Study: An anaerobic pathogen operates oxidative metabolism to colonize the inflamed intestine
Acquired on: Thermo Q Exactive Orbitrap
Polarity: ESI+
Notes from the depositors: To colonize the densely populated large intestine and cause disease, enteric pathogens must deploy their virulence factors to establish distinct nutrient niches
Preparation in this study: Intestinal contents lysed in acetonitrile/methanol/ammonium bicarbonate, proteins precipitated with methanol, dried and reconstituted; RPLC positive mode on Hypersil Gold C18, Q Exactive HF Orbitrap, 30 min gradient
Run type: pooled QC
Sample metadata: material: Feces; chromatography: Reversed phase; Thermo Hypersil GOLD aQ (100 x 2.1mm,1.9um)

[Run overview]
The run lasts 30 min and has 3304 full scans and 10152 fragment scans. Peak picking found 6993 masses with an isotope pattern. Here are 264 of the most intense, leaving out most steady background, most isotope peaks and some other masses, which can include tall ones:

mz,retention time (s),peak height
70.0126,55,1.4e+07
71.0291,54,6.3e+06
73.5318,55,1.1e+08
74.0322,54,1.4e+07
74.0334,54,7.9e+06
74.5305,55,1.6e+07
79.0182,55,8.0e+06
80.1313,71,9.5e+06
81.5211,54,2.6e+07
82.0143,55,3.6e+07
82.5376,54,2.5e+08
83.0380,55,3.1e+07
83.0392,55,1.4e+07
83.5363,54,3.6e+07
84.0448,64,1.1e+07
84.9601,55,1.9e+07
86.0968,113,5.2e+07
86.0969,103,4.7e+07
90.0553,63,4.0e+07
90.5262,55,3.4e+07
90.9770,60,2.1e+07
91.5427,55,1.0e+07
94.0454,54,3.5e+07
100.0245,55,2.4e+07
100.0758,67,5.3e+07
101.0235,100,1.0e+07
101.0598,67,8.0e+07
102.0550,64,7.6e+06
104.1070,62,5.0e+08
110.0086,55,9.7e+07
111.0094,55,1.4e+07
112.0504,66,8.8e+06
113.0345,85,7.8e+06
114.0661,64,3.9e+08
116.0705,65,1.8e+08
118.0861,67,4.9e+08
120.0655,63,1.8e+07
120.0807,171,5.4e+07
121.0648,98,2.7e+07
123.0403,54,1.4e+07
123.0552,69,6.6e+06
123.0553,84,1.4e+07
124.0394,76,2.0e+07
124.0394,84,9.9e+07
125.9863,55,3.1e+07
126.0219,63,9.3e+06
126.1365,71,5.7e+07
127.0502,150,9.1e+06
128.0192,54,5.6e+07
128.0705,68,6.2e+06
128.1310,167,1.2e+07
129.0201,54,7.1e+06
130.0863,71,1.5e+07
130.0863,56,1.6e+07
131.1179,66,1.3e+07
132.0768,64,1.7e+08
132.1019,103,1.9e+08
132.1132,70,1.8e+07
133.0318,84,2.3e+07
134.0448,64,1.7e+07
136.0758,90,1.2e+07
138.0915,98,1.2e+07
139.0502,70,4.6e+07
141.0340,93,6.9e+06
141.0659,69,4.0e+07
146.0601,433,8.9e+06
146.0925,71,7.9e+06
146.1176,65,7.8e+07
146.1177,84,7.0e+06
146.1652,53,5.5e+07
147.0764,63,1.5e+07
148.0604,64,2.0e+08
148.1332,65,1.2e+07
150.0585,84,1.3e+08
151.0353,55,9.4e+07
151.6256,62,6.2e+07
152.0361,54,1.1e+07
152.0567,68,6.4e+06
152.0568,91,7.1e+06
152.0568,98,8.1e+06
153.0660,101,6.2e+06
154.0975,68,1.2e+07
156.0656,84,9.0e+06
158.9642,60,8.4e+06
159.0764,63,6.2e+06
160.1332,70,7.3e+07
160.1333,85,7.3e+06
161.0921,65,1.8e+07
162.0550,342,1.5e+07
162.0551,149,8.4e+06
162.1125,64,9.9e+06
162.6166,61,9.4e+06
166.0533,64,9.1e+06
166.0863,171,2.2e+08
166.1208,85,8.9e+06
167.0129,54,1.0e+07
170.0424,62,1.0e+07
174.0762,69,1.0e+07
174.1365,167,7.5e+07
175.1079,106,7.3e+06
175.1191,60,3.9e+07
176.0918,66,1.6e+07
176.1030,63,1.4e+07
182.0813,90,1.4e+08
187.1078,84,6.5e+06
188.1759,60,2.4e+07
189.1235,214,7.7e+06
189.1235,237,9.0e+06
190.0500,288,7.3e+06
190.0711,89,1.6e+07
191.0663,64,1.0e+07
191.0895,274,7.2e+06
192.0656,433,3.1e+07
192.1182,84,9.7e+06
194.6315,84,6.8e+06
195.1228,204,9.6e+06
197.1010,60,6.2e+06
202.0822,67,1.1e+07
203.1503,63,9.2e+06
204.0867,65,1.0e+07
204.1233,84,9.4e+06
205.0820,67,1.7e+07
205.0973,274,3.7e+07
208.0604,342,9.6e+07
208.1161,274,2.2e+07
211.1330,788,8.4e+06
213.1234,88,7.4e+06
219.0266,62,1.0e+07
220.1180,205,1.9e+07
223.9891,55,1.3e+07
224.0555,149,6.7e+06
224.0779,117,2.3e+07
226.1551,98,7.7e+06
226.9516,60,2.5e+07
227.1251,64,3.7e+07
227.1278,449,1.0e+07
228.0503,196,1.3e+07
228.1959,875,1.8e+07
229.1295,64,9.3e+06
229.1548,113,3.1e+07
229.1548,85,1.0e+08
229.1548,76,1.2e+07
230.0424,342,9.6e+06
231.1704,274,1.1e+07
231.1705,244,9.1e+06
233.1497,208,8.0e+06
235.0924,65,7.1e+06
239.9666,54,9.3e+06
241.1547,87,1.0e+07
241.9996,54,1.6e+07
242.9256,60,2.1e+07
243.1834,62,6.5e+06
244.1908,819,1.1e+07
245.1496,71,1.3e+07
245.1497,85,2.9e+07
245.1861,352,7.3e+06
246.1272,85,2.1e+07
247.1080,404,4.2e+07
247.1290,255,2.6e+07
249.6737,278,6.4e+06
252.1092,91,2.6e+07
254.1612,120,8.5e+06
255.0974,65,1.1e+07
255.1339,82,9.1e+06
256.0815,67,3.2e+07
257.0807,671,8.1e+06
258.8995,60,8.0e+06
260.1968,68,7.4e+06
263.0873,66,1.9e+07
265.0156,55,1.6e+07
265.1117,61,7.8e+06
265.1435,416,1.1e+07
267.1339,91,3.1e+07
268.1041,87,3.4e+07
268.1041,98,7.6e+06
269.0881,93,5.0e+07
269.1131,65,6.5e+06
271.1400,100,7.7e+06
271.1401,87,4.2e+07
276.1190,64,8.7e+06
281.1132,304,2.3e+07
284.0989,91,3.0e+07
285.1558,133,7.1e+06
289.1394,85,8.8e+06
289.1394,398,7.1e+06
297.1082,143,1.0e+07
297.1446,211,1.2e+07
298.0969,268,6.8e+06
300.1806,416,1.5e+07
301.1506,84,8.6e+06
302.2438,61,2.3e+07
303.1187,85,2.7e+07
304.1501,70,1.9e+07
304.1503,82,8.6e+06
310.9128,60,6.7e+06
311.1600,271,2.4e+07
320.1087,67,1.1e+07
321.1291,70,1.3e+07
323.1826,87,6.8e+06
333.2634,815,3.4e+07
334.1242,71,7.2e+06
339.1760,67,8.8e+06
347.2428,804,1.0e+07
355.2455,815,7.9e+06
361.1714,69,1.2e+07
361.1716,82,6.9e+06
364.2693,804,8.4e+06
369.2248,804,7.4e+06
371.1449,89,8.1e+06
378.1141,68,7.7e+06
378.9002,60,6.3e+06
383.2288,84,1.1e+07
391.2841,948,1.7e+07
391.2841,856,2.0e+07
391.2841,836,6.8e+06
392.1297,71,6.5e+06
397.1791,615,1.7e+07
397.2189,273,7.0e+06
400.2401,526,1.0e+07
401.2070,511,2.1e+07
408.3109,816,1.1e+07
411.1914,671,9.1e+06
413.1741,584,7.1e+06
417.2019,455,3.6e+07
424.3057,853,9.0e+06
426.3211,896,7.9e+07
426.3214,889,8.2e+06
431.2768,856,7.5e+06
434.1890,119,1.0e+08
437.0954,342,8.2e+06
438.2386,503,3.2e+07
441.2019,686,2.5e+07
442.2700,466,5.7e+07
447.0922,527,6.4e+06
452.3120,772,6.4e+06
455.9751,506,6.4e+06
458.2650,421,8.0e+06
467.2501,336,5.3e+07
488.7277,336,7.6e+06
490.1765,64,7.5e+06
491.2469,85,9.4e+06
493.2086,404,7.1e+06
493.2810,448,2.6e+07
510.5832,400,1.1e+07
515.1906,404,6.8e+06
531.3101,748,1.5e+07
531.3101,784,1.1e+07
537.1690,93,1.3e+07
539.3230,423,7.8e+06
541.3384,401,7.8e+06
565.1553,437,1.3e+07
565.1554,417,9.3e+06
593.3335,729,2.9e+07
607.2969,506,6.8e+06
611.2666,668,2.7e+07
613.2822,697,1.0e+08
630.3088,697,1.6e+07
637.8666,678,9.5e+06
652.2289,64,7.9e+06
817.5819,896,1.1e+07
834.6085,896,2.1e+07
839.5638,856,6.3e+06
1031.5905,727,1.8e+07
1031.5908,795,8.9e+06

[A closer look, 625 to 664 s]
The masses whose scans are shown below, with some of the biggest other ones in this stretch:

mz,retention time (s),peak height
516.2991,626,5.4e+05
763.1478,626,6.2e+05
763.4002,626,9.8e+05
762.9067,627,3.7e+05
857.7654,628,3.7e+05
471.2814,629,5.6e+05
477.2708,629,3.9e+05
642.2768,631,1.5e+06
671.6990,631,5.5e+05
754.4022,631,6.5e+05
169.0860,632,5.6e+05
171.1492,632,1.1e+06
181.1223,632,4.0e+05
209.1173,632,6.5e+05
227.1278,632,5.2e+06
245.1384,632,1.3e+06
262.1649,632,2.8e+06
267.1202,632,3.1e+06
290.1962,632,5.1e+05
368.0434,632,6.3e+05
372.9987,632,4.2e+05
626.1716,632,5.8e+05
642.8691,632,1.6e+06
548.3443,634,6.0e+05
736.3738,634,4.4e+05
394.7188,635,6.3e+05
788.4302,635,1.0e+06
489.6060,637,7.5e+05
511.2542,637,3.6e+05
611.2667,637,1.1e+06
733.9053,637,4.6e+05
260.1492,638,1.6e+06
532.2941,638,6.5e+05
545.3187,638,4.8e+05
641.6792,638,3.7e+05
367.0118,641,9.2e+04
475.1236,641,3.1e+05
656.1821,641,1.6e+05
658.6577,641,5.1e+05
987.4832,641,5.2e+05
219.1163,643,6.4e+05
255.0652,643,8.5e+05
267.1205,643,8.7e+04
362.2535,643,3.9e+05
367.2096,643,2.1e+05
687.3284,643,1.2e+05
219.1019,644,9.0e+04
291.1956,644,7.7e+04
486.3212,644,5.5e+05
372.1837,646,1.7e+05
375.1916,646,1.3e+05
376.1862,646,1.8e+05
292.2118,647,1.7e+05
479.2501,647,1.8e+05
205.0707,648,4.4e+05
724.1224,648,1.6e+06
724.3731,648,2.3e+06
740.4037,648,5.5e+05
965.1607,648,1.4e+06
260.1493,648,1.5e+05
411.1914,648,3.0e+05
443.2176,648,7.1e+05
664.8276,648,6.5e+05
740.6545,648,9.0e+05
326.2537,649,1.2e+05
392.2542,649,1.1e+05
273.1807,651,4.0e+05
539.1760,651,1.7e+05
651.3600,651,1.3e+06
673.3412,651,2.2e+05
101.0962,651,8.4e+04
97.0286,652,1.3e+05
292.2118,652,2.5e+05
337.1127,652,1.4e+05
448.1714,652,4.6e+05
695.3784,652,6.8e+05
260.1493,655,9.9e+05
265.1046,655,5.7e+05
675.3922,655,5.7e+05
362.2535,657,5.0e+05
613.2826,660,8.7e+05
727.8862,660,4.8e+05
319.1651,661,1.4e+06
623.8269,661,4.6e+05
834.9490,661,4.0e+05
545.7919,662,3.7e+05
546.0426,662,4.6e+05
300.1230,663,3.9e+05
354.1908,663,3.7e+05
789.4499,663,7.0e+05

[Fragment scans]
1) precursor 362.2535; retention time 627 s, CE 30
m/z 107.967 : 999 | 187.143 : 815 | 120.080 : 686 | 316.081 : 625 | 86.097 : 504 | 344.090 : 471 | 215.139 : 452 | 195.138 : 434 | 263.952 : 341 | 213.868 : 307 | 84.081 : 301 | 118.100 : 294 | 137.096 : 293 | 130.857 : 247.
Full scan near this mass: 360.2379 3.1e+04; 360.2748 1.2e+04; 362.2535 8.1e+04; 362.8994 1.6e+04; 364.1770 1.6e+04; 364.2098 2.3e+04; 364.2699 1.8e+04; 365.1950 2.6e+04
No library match. No formula scored well. Fragments with one fitting formula: 137.096 C9H13O+, 84.081 C5H10N+. Commonly read as 84.081 (lysine or pipecolate immonium), though other structures fit.

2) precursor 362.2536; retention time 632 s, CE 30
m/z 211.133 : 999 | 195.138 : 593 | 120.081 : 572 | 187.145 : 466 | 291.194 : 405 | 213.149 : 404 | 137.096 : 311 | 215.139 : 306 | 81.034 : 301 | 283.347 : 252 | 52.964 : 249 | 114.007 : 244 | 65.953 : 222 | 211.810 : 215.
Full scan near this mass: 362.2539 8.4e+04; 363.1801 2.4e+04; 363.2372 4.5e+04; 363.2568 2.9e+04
Composition C18H36NO6+; not identified further. This scan alone may not settle the call.

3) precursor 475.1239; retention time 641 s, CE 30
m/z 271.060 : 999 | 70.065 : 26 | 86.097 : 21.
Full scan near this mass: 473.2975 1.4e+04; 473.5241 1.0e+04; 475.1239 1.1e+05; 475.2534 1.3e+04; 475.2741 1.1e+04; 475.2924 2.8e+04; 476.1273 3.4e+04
Ion C23H23O11+, likely [M+H]+ of C23H22O11; structure open.
Annotated peaks:
- m/z 271.060 C15H11O5+
Ranked candidates for C23H22O11 [M+H]+:
- CCOc1ccc(-c2cc(=O)c3c(O)cc(OC4OC(C(=O)O)C(O)C(O)C4O)cc3o2)cc1 (in silico) (9%)
- CCOc1cc(O)c2c(=O)cc(-c3ccc(OC4OC(C(=O)O)C(O)C(O)C4O)cc3)oc2c1 (in silico) (8%)
- other (83%)

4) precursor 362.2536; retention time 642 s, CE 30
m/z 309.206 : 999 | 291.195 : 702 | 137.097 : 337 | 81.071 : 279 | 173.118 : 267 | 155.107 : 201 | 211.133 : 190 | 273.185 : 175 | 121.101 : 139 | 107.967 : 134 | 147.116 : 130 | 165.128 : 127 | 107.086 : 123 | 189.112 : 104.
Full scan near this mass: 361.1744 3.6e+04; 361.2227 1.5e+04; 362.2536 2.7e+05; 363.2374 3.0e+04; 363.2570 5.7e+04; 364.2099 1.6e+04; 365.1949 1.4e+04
Ion C18H36NO6+, likely [M+NH4]+ of C18H32O6; structure open.
Annotated peaks:
- m/z 309.206 C18H29O4+ (2 H2O + NH3 lost)
- m/z 291.195 C18H27O3+
- m/z 273.185 C18H25O2+
- m/z 189.112 C9H17O4+
- m/z 173.118 C9H17O3+
- m/z 165.128 C11H17O+
- m/z 155.107 C9H15O2+
- m/z 147.116 C11H15+
- m/z 137.097 C9H13O+
- m/z 121.101 C9H13+
- m/z 107.086 C8H11+
- m/z 81.071 C6H9+

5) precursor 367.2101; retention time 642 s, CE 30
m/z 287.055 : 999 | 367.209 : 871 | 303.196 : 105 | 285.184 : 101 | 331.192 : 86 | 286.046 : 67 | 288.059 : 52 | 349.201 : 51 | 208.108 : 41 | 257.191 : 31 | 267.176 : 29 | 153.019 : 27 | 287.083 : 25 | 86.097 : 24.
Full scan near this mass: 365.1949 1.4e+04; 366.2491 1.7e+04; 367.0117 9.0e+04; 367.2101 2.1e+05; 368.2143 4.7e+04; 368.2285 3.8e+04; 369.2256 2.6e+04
Elutes with scan 4, and together they fit one molecule, C18H32O6, as [M+NH4]+ there and [M+Na]+ here. The ion is then C18H32NaO6+.

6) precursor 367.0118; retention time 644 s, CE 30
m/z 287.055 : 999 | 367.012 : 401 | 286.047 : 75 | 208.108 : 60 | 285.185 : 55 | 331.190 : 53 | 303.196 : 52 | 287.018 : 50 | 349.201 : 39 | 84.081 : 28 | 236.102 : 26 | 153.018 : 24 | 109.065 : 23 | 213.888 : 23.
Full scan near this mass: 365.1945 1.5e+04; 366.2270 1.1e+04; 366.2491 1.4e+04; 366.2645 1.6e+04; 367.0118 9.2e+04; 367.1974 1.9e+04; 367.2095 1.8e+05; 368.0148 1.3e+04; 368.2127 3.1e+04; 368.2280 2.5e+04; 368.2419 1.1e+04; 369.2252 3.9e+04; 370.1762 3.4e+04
Best ion formula, uncertain: C15H11O9S+. The spectrum may be mixed.
Annotated peaks:
- m/z 367.012 precursor
- m/z 287.055 C15H11O6+ (SO3 lost)
Ranked candidates for C15H10O9S [M+H]+:
- O=c1c(O)c(-c2ccc(OS(=O)(=O)O)cc2)oc2cc(O)cc(O)c12 (13%)
- Luteolin 4'-sulfate, O=c1cc(-c2ccc(OS(=O)(=O)O)c(O)c2)oc2cc(O)cc(O)c12 (8%)
- Kaempferol 3-O-sulfate, O=c1c(OS(=O)(=O)O)c(-c2ccc(O)cc2)oc2cc(O)cc(O)c12 (8%)
- Luteolin 7-sulfate, O=c1cc(-c2ccc(O)c(O)c2)oc2cc(OS(=O)(=O)O)cc(O)c12 (7%)
- Luteolin 3'-sulfate, O=c1cc(-c2ccc(O)c(OS(=O)(=O)O)c2)oc2cc(O)cc(O)c12 (5%)
- other (59%)

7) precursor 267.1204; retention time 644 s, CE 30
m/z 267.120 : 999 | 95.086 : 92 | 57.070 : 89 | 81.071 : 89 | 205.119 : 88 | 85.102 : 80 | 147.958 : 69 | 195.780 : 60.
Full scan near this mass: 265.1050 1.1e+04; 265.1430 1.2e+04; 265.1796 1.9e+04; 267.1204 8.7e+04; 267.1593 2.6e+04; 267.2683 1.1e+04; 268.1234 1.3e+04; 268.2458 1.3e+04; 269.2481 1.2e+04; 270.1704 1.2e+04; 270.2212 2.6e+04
Ion C12H20NaO5+, likely [M+Na]+ of C12H20O5; structure open. This ion alone may not settle the call.
Annotated peaks:
- m/z 267.120 precursor
- m/z 95.086 C7H11+
- m/z 85.102 C6H13+
- m/z 81.071 C6H9+
- m/z 57.070 C4H9+

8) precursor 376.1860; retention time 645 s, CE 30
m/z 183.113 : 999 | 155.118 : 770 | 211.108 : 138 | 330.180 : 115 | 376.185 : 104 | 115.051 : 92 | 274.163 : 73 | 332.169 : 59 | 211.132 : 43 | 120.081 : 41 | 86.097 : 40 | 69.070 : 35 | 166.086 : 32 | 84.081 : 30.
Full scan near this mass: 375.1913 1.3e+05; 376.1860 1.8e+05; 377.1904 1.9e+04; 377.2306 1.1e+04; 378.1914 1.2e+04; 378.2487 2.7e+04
Composition C19H26N3O5+; not identified further. This scan alone may not settle the call.
Annotated peaks:
- m/z 376.185 precursor
- m/z 211.108 C10H15N2O3+
- m/z 183.113 C9H15N2O2+
- m/z 155.118 C8H15N2O+
- m/z 120.081 C8H10N+
- m/z 115.051 C4H7N2O2+
- m/z 86.097 C5H12N+

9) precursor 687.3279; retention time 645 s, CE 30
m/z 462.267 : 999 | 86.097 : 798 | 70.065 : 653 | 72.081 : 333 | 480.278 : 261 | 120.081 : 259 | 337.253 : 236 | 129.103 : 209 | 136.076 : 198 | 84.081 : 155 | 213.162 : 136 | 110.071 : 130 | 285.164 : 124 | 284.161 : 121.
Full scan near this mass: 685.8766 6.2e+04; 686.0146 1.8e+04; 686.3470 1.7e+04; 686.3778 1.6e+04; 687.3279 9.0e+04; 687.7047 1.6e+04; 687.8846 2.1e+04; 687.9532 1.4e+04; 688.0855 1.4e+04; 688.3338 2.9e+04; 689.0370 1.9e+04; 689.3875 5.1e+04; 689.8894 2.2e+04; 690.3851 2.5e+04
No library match. No formula scored well. Fragments with one fitting formula: 136.076 C8H10NO+, 129.103 C6H13N2O+, 120.081 C8H10N+, 110.071 C5H8N3+, 86.097 C5H12N+, 84.081 C5H10N+, 72.081 C4H10N+, 70.065 C4H8N+. Commonly read as 136.076 (tyrosine immonium), 120.081 (phenylalanine immonium), 86.097 (leucine or isoleucine immonium), though other structures fit.

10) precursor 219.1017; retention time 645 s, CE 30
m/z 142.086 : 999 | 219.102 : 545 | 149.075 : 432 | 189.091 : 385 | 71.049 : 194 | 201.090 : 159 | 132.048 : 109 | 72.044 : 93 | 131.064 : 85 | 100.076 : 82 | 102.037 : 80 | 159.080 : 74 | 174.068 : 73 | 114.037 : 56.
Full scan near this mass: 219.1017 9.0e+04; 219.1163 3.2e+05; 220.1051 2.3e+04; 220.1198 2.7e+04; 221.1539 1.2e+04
Best ion formula, uncertain: C13H15O3+. Some main peaks are unassigned, so the spectrum may be mixed. The spectrum may be mixed.

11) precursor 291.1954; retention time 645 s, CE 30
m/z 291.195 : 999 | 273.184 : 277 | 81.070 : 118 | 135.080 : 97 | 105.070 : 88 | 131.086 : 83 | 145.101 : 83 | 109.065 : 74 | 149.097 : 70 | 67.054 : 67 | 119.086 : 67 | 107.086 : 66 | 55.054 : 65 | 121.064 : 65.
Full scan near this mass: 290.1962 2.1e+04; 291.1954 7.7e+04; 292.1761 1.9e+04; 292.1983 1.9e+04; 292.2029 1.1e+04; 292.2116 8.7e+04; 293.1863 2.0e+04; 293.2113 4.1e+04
Appears at about the same time as scan 4, whose fragments include this mass, so it may be a piece broken off in the ion source. Going by this scan only: Composition C18H27O3+; not identified further.
Annotated peaks:
- m/z 291.195 precursor
- m/z 273.184 C18H25O2+ (H2O lost)
- m/z 149.097 C10H13O+
- m/z 145.101 C11H13+
- m/z 135.080 C9H11O+
- m/z 131.086 C10H11+
- m/z 121.064 C8H9O+
- m/z 119.086 C9H11+
- m/z 109.065 C7H9O+
- m/z 107.086 C8H11+
- m/z 105.070 C8H9+
- m/z 81.070 C6H9+
- m/z 67.054 C5H7+
- m/z 55.054 C4H7+

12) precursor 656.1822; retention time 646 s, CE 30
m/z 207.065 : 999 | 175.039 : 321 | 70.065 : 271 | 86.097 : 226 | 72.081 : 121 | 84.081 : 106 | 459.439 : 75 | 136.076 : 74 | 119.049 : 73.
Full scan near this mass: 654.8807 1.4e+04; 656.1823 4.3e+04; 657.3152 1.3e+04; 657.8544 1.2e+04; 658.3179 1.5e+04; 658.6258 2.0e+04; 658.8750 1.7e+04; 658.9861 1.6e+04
Best ion formula, uncertain: C28H34NO17+.
Annotated peaks:
- m/z 207.065 C11H11O4+
- m/z 175.039 C10H7O3+
- m/z 119.049 C8H7O+

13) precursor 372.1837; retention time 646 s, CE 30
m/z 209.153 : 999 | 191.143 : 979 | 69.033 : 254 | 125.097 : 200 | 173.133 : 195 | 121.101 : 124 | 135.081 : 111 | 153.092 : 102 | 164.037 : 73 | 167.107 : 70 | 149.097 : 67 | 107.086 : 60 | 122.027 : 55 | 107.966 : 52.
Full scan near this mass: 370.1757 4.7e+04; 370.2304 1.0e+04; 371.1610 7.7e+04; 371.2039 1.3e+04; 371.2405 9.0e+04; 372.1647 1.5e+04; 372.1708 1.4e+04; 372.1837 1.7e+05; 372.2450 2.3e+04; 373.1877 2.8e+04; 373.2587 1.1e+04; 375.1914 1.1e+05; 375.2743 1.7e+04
Best ion formula, uncertain: C18H30NO5S+. Likely class: Carboxylic acids and derivatives.
Annotated peaks:
- m/z 209.153 C13H21O2+
- m/z 191.143 C13H19O+
- m/z 173.133 C13H17+
- m/z 167.107 C10H15O2+
- m/z 164.037 C5H10NO3S+
- m/z 153.092 C9H13O2+
- m/z 135.081 C9H11O+
- m/z 125.097 C8H13O+
- m/z 122.027 C3H8NO2S+
- m/z 121.101 C9H13+
- m/z 107.086 C8H11+
- m/z 69.033 C4H5O+

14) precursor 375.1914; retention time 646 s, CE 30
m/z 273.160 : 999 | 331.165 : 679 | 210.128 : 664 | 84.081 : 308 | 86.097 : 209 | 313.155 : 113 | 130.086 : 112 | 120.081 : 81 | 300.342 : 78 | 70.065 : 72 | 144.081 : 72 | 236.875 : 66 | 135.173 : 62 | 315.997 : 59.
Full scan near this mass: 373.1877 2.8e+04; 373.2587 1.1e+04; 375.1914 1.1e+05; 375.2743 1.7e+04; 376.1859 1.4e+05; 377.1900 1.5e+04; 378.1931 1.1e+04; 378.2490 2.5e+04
Best ion formula, uncertain: C20H27N2O5+.
Annotated peaks:
- m/z 331.165 C18H23N2O4+ (C2H4O lost)
- m/z 313.155 C18H21N2O3+ (C2H6O2 lost)
- m/z 273.160 C16H21N2O2+
- m/z 210.128 C15H16N+
- m/z 144.081 C10H10N+
- m/z 130.086 C6H12NO2+
- m/z 120.081 C8H10N+
- m/z 86.097 C5H12N+
- m/z 84.081 C5H10N+
- m/z 70.065 C4H8N+

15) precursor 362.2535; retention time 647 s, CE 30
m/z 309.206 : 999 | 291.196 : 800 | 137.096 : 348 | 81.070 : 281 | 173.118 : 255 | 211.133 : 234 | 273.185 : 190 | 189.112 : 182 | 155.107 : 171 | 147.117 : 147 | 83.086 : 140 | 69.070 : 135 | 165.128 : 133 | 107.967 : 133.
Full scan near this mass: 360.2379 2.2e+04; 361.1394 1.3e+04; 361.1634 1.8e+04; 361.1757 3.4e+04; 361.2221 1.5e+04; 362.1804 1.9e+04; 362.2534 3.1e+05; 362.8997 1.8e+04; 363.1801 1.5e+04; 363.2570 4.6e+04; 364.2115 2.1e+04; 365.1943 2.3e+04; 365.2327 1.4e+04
Ion C18H36NO6+, likely [M+NH4]+ of C18H32O6; structure open.
Annotated peaks:
- m/z 309.206 C18H29O4+ (2 H2O + NH3 lost)
- m/z 291.196 C18H27O3+
- m/z 273.185 C18H25O2+
- m/z 189.112 C9H17O4+
- m/z 173.118 C9H17O3+
- m/z 165.128 C11H17O+
- m/z 155.107 C9H15O2+
- m/z 147.117 C11H15+
- m/z 137.096 C9H13O+
- m/z 83.086 C6H11+
- m/z 81.070 C6H9+
- m/z 69.070 C5H9+

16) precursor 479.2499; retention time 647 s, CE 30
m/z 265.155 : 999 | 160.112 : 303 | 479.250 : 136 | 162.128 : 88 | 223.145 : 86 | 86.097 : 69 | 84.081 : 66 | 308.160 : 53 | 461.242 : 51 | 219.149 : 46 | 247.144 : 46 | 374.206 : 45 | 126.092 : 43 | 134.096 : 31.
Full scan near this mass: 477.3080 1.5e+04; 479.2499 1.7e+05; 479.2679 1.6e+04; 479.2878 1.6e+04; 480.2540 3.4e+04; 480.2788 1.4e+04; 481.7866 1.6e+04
Ion C23H35N4O7+, likely [M+H]+ of C23H34N4O7; structure open. Likely class: Carboxylic acids and derivatives.
Annotated peaks:
- m/z 479.250 precursor
- m/z 265.155 C14H21N2O3+
- m/z 247.144 C14H19N2O2+
- m/z 223.145 C12H19N2O2+
- m/z 219.149 C13H19N2O+
- m/z 162.128 C11H16N+
- m/z 160.112 C11H14N+
- m/z 126.092 C7H12NO+
- m/z 86.097 C5H12N+
- m/z 84.081 C5H10N+

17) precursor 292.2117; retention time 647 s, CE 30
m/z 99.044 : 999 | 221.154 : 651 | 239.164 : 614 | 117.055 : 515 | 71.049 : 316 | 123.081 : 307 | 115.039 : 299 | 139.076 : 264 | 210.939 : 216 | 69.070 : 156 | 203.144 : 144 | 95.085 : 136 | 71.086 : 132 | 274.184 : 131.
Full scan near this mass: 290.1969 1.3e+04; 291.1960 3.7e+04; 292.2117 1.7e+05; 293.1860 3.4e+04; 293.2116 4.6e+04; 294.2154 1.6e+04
Composition C14H30NO5+; not identified further.
Annotated peaks:
- m/z 239.164 C14H23O3+ (2 H2O + NH3 lost)
- m/z 221.154 C14H21O2+
- m/z 203.144 C14H19O+
- m/z 139.076 C8H11O2+
- m/z 123.081 C8H11O+
- m/z 117.055 C5H9O3+
- m/z 115.039 C5H7O3+
- m/z 99.044 C5H7O2+
- m/z 95.085 C7H11+
- m/z 71.086 C5H11+
- m/z 71.049 C4H7O+
- m/z 69.070 C5H9+

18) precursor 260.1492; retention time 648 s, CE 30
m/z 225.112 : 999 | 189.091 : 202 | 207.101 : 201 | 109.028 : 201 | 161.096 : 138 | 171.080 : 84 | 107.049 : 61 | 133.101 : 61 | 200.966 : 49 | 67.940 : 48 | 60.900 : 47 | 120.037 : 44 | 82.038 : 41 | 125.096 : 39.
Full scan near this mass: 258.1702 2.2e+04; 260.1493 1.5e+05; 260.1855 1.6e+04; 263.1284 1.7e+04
Composition C12H22NO5+; not identified further.
Annotated peaks:
- m/z 225.112 C12H17O4+ (H2O + NH3 lost)
- m/z 207.101 C12H15O3+ (2 H2O + NH3 lost)
- m/z 189.091 C12H13O2+
- m/z 171.080 C12H11O+
- m/z 161.096 C11H13O+
- m/z 133.101 C10H13+
- m/z 109.028 C6H5O2+
- m/z 107.049 C7H7O+

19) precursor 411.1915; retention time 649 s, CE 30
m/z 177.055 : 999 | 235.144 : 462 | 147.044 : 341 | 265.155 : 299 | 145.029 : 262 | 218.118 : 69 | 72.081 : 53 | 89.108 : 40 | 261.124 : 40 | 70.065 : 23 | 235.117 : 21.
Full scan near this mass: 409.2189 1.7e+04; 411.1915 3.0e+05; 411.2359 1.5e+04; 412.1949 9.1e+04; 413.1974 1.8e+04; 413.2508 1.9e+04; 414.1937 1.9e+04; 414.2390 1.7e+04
Likely COc1cc(C=CC(=O)NCCCCNC(=O)C=Cc2ccc(O)cc2)ccc1O (C23H26N2O5, [M+H]+). Likely class: Cinnamic acids and derivatives.
Annotated peaks:
- m/z 265.155 C14H21N2O3+
- m/z 235.144 C13H19N2O2+
- m/z 218.118 C13H16NO2+
- m/z 177.055 C10H9O3+ feruloyl acylium
- m/z 147.044 C9H7O2+ coumaroyl acylium
- m/z 145.029 C9H5O2+
- m/z 72.081 C4H10N+
Ranked candidates for C23H26N2O5 [M+H]+:
- COc1cc(C=CC(=O)NCCCCNC(=O)C=Cc2ccc(O)cc2)ccc1O (73%)
- Coumaroyl feruloylputrescine, COc1cc(C=CC(=O)N(CCCCN)C(=O)C=Cc2ccc(O)cc2)ccc1O (4%)
- other (23%)

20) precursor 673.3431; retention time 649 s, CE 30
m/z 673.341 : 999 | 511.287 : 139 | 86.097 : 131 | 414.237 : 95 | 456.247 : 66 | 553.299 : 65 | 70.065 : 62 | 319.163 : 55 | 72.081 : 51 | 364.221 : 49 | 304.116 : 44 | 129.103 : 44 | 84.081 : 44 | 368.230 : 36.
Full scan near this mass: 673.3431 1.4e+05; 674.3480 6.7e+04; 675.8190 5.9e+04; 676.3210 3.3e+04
Best ion formula, uncertain: C32H50N4NaO10+.
Annotated peaks:
- m/z 673.341 precursor
- m/z 456.247 C23H35N3NaO5+
- m/z 414.237 C21H33N3NaO4+
- m/z 368.230 C20H31N3NaO2+
- m/z 364.221 C17H31N3NaO4+
- m/z 304.116 C14H19NNaO5+
- m/z 129.103 C6H13N2O+
- m/z 86.097 C5H12N+
- m/z 84.081 C5H10N+
- m/z 72.081 C4H10N+
- m/z 70.065 C4H8N+

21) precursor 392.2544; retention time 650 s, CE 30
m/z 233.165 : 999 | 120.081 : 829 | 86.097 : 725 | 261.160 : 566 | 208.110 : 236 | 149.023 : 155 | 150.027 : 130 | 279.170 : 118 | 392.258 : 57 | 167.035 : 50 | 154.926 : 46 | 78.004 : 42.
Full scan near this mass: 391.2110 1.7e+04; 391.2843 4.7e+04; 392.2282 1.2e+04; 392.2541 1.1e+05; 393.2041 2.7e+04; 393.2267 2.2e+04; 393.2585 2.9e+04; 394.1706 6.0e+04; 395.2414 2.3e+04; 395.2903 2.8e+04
Tentatively Phe-Leu-Ile, CCC(C)C(NC(=O)C(CC(C)C)NC(=O)C(N)Cc1ccccc1)C(=O)O or a related isomer (C21H33N3O4, [M+H]+). Likely class: Polypeptides.
Annotated peaks:
- m/z 392.258 precursor
- m/z 279.170 C15H23N2O3+
- m/z 261.160 C15H21N2O2+
- m/z 233.165 C14H21N2O+
- m/z 208.110 C12H16O3+•
- m/z 149.023 C8H5O3+
- m/z 120.081 C8H10N+
- m/z 86.097 C5H12N+

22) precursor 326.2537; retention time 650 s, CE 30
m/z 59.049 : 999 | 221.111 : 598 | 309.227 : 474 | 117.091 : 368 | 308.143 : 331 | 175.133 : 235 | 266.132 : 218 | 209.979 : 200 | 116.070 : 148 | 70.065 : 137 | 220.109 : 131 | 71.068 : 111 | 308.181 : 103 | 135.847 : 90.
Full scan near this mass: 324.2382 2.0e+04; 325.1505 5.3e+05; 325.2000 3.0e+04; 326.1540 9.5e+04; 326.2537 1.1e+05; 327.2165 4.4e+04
Likely PPG (5), CC(O)COC(C)COC(C)COC(C)COC(C)CO or a close isomer (C15H32O6, [M+NH4]+). Likely class: Organooxygen compounds.
Annotated peaks:
- m/z 309.227 C15H33O6+ (NH3 lost)
- m/z 175.133 C9H19O3+
- m/z 117.091 C6H13O2+
- m/z 59.049 C3H7O+
Ranked candidates for C15H32O6 [M+NH4]+:
- PPG (5), CC(O)COC(C)COC(C)COC(C)COC(C)CO (45%)
- OCCCOCCCOCCCOCCCOCCCO (6%)
- other (49%)

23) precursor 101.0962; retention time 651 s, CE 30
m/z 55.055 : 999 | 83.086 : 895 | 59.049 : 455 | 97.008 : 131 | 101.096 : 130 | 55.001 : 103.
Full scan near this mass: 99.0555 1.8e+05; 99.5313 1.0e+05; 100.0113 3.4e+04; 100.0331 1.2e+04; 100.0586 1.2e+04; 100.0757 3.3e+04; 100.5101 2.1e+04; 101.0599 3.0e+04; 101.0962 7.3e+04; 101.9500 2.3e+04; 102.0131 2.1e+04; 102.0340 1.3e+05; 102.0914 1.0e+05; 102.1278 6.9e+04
Ion C6H13O+, likely [M+H]+ of C6H12O; structure open.
Annotated peaks:
- m/z 101.096 precursor
- m/z 83.086 C6H11+ (H2O lost)
- m/z 59.049 C3H7O+ (C3H6 lost)
- m/z 55.055 C4H7+ (C2H6O lost)

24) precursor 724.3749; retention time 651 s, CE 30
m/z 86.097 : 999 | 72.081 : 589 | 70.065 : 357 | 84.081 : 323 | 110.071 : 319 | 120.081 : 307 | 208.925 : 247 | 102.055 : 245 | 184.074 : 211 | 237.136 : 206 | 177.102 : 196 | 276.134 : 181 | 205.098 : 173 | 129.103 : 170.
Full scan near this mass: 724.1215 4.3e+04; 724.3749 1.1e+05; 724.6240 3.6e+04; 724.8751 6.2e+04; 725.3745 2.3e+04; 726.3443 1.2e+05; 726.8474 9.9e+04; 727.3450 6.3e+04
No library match. No formula scored well. Fragments with one fitting formula: 129.103 C6H13N2O+, 120.081 C8H10N+, 110.071 C5H8N3+, 102.055 C4H8NO2+, 86.097 C5H12N+, 84.081 C5H10N+, 72.081 C4H10N+, 70.065 C4H8N+. Commonly read as 120.081 (phenylalanine immonium), 110.071 (histidine immonium), 84.081 (lysine or pipecolate immonium), though other structures fit. The spectrum may be mixed.

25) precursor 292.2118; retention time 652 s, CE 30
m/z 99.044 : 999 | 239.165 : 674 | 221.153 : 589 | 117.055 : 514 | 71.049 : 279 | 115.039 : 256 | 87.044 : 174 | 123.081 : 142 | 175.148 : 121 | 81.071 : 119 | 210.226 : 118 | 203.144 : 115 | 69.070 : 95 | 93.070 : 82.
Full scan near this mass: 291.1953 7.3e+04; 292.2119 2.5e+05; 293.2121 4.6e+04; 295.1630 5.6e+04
A weak lead: FA 14:1;O3, C14H26O5, [M+NH4]+.
Annotated peaks:
- m/z 239.165 C14H23O3+ (2 H2O + NH3 lost)
- m/z 221.153 C14H21O2+
- m/z 203.144 C14H19O+
- m/z 175.148 C13H19+
- m/z 123.081 C8H11O+
- m/z 117.055 C5H9O3+
- m/z 115.039 C5H7O3+
- m/z 99.044 C5H7O2+
- m/z 93.070 C7H9+
- m/z 87.044 C4H7O2+
- m/z 81.071 C6H9+
- m/z 71.049 C4H7O+
- m/z 69.070 C5H9+

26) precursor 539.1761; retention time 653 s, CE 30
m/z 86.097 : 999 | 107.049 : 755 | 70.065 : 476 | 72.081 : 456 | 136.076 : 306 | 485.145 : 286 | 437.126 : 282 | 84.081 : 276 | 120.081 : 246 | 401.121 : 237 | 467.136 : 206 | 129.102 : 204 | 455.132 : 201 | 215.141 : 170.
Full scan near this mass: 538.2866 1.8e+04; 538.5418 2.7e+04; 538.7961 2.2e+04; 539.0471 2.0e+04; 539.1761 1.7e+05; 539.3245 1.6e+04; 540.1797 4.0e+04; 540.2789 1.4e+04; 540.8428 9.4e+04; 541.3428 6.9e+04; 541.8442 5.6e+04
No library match. Formula candidates: C28H32N2O5PS+ 0.20. Precursor loses 3 H2O to 485.145. Fragments with one fitting formula: 136.076 C8H10NO+, 129.102 C6H13N2O+, 120.081 C8H10N+, 107.049 C7H7O+, 86.097 C5H12N+, 84.081 C5H10N+, 72.081 C4H10N+, 70.065 C4H8N+. Commonly read as 136.076 (tyrosine immonium), 120.081 (phenylalanine immonium), 86.097 (leucine or isoleucine immonium), though other structures fit.

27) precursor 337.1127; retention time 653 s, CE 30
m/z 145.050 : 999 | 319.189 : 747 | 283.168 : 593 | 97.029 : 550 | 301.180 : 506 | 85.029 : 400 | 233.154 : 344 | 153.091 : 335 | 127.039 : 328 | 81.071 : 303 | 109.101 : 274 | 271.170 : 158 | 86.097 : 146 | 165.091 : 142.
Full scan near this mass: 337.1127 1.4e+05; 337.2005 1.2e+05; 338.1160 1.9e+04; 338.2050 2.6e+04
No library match. No formula scored well. Fragments with one fitting formula: 145.050 C6H9O4+, 127.039 C6H7O3+, 109.101 C8H13+, 97.029 C5H5O2+, 86.097 C5H12N+, 85.029 C4H5O2+.

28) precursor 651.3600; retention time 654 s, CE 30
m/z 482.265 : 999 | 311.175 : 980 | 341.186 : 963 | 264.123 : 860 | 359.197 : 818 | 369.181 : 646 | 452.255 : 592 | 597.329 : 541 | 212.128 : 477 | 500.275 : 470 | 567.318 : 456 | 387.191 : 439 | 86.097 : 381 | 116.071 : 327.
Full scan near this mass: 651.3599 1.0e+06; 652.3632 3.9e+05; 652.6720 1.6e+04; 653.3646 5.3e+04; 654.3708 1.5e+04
Best ion formula, uncertain: C32H51N4O10+.
Annotated peaks:
- m/z 597.329 C32H45N4O7+ (3 H2O lost)
- m/z 500.275 C27H38N3O6+
- m/z 452.255 C28H36O5+•
- m/z 387.191 C21H27N2O5+
- m/z 369.181 C21H25N2O4+
- m/z 359.197 C20H27N2O4+
- m/z 341.186 C20H25N2O3+
- m/z 311.175 C19H23N2O2+
- m/z 264.123 C14H18NO4+
- m/z 212.128 C11H18NO3+
- m/z 116.071 C5H10NO2+
- m/z 86.097 C5H12N+

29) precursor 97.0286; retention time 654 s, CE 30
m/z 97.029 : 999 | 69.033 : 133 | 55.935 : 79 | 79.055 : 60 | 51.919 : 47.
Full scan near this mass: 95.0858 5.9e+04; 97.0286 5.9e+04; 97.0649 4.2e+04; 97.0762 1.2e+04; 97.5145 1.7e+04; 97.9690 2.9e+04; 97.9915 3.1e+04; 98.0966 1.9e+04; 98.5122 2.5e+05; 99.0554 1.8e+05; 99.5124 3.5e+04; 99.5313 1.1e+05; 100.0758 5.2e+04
Composition C5H5O2+; not identified further. This scan alone may not settle the call. The spectrum may be mixed.

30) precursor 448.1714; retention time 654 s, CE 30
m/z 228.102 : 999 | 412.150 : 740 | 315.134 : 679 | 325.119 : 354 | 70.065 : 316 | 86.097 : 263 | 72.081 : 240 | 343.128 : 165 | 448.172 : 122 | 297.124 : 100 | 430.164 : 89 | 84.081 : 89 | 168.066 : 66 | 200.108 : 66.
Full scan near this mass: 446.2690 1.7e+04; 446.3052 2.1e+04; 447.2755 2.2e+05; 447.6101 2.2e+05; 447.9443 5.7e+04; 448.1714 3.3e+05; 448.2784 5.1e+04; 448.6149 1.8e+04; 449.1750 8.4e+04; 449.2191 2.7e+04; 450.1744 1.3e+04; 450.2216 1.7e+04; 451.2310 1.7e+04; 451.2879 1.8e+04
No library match. Formula candidates: C21H26N3O8+ 0.91. The first would be C21H25N3O8 as [M+H]+. If C21H26N3O8+: fragment formulas: 412.150 C21H22N3O6+, 343.128 C18H19N2O5+, 325.119 C18H17N2O4+, 315.134 C17H19N2O4+, 297.124 C17H17N2O3+, 228.102 C14H14NO2+, 200.108 C13H14NO+, 168.066 C8H10NO3+, 86.097 C5H12N+, 84.081 C5H10N+, 72.081 C4H10N+, 70.065 C4H8N+. Precursor loses 2 H2O to 412.150. The spectrum may be mixed.

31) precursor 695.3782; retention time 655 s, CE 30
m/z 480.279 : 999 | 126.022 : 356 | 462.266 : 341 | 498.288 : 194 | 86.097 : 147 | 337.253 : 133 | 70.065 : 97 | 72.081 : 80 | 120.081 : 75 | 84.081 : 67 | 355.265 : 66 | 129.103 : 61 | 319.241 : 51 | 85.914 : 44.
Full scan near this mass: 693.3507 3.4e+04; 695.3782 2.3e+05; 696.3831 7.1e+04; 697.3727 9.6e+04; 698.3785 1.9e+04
Ion C32H59N2O12S+, likely [M+NH4]+ of C32H55NO12S; structure open.
Annotated peaks:
- m/z 498.288 C26H44NO6S+
- m/z 129.103 C6H13N2O+
- m/z 126.022 C2H8NO3S+
- m/z 120.081 C8H10N+
- m/z 86.097 C5H12N+
- m/z 84.081 C5H10N+
- m/z 72.081 C4H10N+
- m/z 70.065 C4H8N+

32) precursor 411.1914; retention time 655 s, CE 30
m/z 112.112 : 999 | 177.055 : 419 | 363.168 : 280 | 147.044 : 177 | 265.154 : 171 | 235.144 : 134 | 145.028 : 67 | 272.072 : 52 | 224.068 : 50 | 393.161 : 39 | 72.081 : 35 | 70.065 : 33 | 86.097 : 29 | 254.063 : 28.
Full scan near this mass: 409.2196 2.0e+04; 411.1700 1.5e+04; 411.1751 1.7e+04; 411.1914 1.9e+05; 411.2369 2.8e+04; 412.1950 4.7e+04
Ion C23H27N2O5+, likely [M+H]+ of C23H26N2O5; structure open. Likely class: Cinnamic acids and derivatives.
Annotated peaks:
- m/z 265.154 C14H21N2O3+
- m/z 235.144 C13H19N2O2+
- m/z 177.055 C10H9O3+
- m/z 147.044 C9H7O2+
- m/z 145.028 C9H5O2+
- m/z 112.112 C7H14N+
Ranked candidates for C23H26N2O5 [M+H]+:
- COc1cc(C=CC(=O)NCCCCNC(=O)C=Cc2ccc(O)cc2)ccc1O (48%)
- Coumaroyl feruloylputrescine, COc1cc(C=CC(=O)N(CCCCN)C(=O)C=Cc2ccc(O)cc2)ccc1O (4%)
- other (48%)

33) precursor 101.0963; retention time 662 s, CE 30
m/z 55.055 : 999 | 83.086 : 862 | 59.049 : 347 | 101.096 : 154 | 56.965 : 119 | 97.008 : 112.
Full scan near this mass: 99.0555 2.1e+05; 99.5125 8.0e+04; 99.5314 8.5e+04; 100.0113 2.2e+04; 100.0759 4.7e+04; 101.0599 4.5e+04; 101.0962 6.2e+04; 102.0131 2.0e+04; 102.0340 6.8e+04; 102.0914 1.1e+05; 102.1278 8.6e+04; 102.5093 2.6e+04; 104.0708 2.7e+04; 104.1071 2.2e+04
Ion C6H13O+, likely [M+H]+ of C6H12O; structure open.
Annotated peaks:
- m/z 101.096 precursor
- m/z 83.086 C6H11+ (H2O lost)
- m/z 59.049 C3H7O+ (C3H6 lost)
- m/z 55.055 C4H7+ (C2H6O lost)

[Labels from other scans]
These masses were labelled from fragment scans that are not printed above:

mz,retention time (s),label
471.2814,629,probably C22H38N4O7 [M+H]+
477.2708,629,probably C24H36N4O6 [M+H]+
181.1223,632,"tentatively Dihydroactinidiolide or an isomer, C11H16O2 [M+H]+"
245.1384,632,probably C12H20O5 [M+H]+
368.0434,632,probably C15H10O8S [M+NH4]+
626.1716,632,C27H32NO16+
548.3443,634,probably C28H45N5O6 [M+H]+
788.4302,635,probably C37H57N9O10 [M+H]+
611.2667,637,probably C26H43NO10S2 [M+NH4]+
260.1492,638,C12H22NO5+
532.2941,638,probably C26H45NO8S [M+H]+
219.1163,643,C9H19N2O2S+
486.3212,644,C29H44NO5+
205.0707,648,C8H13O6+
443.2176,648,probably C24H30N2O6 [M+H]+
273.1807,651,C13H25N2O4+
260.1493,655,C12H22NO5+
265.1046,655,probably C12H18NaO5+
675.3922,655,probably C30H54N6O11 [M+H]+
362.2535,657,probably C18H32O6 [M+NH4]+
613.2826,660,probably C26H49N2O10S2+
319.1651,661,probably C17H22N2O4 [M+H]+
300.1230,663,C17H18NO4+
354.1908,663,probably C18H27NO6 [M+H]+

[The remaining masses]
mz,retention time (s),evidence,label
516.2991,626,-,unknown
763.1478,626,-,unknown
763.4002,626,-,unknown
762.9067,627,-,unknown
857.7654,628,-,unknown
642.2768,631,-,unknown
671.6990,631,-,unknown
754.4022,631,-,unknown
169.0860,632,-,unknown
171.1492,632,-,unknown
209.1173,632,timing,probably [M+H-2H2O]+ of the molecule that gives 245.1384 (C12H20O5)
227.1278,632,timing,probably [M+H-H2O]+ of the molecule that gives 245.1384 (C12H20O5)
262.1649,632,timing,probably [M+NH4]+ of the molecule that gives 245.1384 (C12H20O5)
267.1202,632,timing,probably [M+Na]+ of the molecule that gives 245.1384 (C12H20O5)
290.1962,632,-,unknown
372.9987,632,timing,probably [M+Na]+ of the molecule that gives 368.0434 (C15H10O8S)
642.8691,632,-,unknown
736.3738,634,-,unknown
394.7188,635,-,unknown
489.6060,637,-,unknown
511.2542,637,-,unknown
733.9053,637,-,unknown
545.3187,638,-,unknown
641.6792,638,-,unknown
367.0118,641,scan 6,tentatively C15H11O9S+ (the spectrum may be mixed)
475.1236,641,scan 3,probably C23H22O11 [M+H]+
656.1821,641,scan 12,tentatively C28H34NO17+
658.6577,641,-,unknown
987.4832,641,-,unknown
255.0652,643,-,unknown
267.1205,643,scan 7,probably C12H20O5 [M+Na]+
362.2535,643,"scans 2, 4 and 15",probably C18H32O6 [M+NH4]+
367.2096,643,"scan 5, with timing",probably [M+Na]+ of the molecule that gives 362.2535 (C18H32O6)
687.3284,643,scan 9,unknown
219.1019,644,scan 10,tentatively C13H15O3+ (the spectrum may be mixed)
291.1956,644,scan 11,C18H27O3+
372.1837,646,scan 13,tentatively C18H30NO5S+
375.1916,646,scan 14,tentatively C20H27N2O5+
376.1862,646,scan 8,probably C19H26N3O5+
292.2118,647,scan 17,C14H30NO5+
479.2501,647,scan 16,probably C23H34N4O7 [M+H]+
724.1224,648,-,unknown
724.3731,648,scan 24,unknown
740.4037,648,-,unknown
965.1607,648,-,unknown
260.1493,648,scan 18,C12H22NO5+
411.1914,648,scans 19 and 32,"likely COc1cc(C=CC(=O)NCCCCNC(=O)C=Cc2ccc(O)cc2)ccc1O, C23H26N2O5 [M+H]+"
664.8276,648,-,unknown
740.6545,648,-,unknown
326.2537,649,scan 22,"likely PPG (5) or an isomer, C15H32O6 [M+NH4]+, usually a lab contaminant"
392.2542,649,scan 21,"tentatively Phe-Leu-Ile or an isomer, C21H33N3O4 [M+H]+"
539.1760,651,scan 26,unknown
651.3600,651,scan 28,tentatively C32H51N4O10+
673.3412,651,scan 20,tentatively C32H50N4NaO10+
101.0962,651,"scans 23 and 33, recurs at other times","probably C6H12O [M+H]+ (perhaps background, or a peak's tail)"
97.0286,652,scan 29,probably C5H5O2+ (the spectrum may be mixed)
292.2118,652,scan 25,"tentatively FA 14:1;O3, C14H26O5 [M+NH4]+"
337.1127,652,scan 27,unknown
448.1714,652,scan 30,unknown
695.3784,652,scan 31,probably C32H55NO12S [M+NH4]+
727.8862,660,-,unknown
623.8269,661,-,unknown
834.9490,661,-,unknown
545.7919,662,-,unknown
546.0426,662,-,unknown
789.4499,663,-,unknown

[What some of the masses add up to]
- At 632 s, 5 masses probably come from one molecule, C12H20O5: 245.1384 [M+H]+, 267.1202 [M+Na]+, 262.1649 [M+NH4]+, 227.1278 [M+H-H2O]+ and 209.1173 [M+H-2H2O]+.
- At 632 s, 2 masses probably come from one molecule, C15H10O8S: 368.0434 [M+NH4]+ and 372.9987 [M+Na]+.
- At 643 s, 2 masses probably come from one molecule, C18H32O6: 362.2535 [M+NH4]+ and 367.2096 [M+Na]+.